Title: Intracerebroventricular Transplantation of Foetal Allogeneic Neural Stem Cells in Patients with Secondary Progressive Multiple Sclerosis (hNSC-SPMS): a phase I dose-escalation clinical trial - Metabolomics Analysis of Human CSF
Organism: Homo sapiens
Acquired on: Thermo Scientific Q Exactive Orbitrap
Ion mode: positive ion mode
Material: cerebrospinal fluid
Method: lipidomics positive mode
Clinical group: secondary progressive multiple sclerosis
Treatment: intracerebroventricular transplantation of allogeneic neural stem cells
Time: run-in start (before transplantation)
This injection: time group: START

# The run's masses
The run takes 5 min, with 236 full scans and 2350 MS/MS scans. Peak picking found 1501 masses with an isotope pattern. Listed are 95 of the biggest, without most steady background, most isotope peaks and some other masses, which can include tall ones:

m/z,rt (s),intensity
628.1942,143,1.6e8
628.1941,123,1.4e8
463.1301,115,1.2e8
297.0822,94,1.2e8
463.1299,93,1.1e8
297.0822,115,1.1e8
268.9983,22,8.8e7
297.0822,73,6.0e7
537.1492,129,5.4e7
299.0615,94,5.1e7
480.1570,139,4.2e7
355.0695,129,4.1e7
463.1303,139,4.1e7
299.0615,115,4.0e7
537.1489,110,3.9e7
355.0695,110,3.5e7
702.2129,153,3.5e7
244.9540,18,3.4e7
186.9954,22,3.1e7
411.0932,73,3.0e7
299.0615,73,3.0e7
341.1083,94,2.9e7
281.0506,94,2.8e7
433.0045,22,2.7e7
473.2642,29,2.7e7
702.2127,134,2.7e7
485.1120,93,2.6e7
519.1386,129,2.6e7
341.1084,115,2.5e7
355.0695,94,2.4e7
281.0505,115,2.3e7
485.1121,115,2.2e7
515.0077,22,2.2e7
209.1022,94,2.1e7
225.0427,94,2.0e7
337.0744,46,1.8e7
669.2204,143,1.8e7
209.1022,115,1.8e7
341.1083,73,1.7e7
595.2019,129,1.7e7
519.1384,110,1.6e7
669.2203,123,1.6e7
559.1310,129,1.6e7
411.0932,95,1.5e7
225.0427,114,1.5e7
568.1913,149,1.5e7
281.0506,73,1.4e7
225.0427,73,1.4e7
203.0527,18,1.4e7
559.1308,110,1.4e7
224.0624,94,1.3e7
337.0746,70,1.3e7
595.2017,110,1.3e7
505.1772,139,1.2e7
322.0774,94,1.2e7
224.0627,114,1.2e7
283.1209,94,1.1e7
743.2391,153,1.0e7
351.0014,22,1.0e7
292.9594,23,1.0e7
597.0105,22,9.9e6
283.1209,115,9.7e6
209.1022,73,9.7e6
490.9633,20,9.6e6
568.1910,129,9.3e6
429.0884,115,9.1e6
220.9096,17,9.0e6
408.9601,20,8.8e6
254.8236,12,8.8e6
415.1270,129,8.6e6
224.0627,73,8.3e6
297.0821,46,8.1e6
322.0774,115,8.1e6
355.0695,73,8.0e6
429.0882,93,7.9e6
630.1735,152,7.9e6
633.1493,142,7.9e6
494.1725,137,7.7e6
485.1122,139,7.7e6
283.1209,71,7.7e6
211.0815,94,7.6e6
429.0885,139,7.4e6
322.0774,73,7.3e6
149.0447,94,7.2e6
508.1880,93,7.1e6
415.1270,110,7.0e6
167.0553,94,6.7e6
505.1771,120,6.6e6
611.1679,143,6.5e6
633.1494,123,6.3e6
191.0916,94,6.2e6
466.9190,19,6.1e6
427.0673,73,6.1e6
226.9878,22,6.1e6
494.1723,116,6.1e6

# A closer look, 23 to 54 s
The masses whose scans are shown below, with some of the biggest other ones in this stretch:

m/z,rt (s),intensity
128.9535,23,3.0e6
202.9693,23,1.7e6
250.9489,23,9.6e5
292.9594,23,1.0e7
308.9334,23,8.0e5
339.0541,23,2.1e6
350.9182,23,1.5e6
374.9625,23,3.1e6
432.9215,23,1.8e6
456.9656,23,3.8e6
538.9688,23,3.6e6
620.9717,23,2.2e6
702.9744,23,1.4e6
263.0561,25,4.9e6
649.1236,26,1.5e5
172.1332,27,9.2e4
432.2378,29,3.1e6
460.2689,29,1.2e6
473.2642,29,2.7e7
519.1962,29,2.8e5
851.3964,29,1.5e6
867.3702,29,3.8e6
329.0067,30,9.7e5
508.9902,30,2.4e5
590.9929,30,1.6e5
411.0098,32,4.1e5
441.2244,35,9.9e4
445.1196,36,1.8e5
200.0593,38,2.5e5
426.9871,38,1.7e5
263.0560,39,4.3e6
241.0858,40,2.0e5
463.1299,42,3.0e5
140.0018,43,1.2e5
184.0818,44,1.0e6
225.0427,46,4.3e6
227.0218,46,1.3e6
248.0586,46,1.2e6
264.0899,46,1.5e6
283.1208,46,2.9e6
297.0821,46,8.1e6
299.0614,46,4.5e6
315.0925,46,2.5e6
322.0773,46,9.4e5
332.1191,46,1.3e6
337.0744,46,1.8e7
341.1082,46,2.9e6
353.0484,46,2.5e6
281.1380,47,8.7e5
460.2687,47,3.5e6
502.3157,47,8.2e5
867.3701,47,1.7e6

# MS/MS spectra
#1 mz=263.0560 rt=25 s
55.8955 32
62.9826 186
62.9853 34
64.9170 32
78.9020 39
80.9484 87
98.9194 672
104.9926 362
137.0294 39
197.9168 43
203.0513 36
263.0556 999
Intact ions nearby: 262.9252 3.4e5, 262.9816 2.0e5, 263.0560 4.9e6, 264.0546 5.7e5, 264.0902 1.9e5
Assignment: Reads as inorganic or metal-containing ion.

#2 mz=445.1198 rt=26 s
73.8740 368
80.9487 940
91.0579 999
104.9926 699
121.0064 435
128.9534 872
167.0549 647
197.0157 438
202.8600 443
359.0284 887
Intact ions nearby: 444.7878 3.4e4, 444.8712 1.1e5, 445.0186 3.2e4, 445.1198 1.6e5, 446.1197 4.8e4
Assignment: [M+K]+ of C20H26N2O5S; a weak lead is alacepril, CC(=O)SCC(C)C(=O)N1CCCC1C(=O)NC(Cc1ccccc1)C(=O)O or something close to it. The spectrum may be mixed.
Ranked candidates for C20H26N2O5S [M+K]+:
  alacepril, CC(=O)SCC(C)C(=O)N1CCCC1C(=O)NC(Cc1ccccc1)C(=O)O, p=0.45
  none of these, p=0.55
Annotated peaks:
  197.0157 = C6H10KN2OS+
  91.0579 = C4H11S+

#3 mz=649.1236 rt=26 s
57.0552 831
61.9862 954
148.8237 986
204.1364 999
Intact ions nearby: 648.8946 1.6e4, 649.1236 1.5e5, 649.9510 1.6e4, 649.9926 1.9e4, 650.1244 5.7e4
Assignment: Reads as inorganic or metal-containing ion. This scan alone may not settle the call.

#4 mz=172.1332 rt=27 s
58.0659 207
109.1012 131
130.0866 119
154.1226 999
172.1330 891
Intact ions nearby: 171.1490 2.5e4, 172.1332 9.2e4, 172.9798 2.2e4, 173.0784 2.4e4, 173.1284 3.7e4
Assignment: C9H18NO2+; most likely C9H17NO2 as [M+H]+. No structure assigned.
Annotated peaks:
  172.1330 = precursor
  154.1226 = C9H16NO+ (H2O lost)
  130.0866 = C6H12NO2+ (C3H6 lost)
  109.1012 = C8H13+ (CH5NO2 lost)
  58.0659 = C3H8N+

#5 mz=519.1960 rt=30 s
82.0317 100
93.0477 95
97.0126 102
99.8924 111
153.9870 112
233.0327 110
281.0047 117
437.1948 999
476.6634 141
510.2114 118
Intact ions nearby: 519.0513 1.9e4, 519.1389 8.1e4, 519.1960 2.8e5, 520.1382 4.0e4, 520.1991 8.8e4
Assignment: Reads as siloxane background ion. This scan alone may not settle the call.

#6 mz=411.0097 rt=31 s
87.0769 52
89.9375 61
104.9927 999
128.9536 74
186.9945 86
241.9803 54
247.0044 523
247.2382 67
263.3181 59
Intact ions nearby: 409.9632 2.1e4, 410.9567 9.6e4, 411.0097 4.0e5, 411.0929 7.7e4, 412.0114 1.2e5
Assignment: No annotation.

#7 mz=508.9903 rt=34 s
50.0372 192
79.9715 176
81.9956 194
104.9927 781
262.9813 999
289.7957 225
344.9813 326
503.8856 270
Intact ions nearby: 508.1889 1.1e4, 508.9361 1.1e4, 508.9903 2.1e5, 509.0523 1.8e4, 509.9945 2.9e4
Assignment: Reads as inorganic or metal-containing ion.

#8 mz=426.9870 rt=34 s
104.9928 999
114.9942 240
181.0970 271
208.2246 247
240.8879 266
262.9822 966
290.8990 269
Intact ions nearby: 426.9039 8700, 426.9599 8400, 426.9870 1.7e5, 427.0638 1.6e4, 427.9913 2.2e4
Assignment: Reads as inorganic or metal-containing ion. This scan alone may not settle the call.

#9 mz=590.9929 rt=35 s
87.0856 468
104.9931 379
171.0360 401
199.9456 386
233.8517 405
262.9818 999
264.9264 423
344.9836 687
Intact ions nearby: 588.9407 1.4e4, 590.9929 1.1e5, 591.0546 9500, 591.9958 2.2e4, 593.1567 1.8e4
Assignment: Reads as inorganic or metal-containing ion.

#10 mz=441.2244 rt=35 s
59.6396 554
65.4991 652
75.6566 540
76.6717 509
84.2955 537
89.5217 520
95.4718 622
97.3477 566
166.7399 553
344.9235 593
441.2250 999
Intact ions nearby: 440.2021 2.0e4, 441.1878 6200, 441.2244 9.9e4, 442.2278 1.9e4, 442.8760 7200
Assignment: Ion formula probably C24H34NaO6+. This scan alone may not settle the call. Some main peaks are unassigned, so the spectrum may be mixed.

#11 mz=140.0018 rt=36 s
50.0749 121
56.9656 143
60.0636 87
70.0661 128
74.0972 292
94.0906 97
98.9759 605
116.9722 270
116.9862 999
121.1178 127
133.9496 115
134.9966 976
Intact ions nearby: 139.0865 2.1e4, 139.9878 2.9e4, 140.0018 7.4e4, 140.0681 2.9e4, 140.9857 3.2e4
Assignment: Reads as inorganic or metal-containing ion. The spectrum may be mixed.

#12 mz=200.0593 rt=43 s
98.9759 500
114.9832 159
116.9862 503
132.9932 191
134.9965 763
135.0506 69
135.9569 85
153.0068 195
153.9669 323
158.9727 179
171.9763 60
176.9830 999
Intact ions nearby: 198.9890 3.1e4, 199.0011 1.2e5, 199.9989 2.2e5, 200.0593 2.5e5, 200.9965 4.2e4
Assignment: Probably not a sample metabolite as such: calcium adduct ion, CaC8H13N2Na+. The spectrum may be mixed.

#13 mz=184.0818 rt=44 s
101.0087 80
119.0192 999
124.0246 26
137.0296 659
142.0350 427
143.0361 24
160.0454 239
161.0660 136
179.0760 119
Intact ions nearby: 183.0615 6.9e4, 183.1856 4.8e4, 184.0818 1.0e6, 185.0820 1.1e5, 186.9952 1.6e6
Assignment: Probably not a sample metabolite as such: magnesium adduct ion, MgC7H14NO3+.

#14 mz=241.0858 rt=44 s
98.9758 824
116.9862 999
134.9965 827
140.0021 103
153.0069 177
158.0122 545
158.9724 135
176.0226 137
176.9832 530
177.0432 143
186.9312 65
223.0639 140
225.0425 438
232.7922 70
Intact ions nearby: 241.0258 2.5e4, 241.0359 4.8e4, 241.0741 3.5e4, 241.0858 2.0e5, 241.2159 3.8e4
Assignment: Probably not a sample metabolite as such: calcium adduct ion, CaC9H17N2O3+. The spectrum may be mixed.

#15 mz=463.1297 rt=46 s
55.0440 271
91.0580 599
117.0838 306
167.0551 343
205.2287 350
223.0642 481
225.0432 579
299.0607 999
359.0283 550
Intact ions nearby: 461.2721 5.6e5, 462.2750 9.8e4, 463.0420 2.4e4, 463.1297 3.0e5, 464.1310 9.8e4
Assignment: Reads as siloxane background ion.

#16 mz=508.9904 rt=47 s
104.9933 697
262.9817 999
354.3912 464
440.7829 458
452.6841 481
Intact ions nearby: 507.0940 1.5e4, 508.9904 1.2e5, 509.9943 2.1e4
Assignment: Reads as inorganic or metal-containing ion.

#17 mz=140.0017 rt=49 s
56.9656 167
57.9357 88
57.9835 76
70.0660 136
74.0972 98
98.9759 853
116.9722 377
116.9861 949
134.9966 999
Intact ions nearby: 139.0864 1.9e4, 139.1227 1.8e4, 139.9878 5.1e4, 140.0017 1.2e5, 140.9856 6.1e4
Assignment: Reads as inorganic or metal-containing ion.

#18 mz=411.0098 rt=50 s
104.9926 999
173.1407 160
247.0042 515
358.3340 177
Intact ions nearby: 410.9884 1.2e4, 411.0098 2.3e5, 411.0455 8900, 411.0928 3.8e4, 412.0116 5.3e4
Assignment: Ion formula probably C20H12O6PS+.

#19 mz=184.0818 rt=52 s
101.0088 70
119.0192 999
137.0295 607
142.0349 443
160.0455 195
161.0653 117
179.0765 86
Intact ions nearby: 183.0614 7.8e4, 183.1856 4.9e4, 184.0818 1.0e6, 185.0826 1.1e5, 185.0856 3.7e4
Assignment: Probably not a sample metabolite as such: magnesium adduct ion, MgC7H14NO3+.

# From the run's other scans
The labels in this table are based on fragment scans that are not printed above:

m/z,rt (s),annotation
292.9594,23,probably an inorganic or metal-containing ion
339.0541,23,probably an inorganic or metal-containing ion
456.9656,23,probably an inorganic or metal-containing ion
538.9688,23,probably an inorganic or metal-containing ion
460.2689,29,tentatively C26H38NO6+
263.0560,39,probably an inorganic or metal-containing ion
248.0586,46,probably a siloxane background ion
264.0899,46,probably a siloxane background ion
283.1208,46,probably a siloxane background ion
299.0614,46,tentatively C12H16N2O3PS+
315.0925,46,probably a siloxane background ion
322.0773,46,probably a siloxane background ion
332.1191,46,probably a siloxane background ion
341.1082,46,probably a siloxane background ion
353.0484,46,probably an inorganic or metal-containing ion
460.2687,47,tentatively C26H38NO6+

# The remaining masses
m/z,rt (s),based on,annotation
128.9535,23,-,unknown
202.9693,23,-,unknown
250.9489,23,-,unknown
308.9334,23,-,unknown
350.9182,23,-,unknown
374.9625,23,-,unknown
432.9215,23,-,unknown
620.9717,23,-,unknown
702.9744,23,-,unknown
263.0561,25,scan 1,probably an inorganic or metal-containing ion
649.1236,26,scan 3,probably an inorganic or metal-containing ion
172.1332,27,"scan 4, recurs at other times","probably C9H17NO2 [M+H]+ (perhaps background, or a peak's tail)"
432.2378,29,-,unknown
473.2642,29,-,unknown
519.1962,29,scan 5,probably a siloxane background ion
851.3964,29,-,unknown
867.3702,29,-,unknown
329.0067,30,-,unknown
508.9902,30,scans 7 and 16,probably an inorganic or metal-containing ion
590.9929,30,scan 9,probably an inorganic or metal-containing ion
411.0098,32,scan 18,tentatively C20H12O6PS+
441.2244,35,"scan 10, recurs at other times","tentatively C24H34NaO6+ (the spectrum may be mixed) (perhaps background, or a peak's tail)"
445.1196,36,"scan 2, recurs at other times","tentatively alacepril or an isomer, C20H26N2O5S [M+K]+ (the spectrum may be mixed) (perhaps background, or a peak's tail)"
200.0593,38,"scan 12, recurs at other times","probably a calcium adduct ion (perhaps background, or a peak's tail)"
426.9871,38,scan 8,probably an inorganic or metal-containing ion
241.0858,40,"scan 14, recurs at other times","probably a calcium adduct ion (perhaps background, or a peak's tail)"
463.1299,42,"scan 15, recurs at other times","probably a siloxane background ion (perhaps background, or a peak's tail)"
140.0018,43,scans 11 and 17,probably an inorganic or metal-containing ion
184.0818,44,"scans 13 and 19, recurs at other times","probably a magnesium adduct ion (perhaps background, or a peak's tail)"
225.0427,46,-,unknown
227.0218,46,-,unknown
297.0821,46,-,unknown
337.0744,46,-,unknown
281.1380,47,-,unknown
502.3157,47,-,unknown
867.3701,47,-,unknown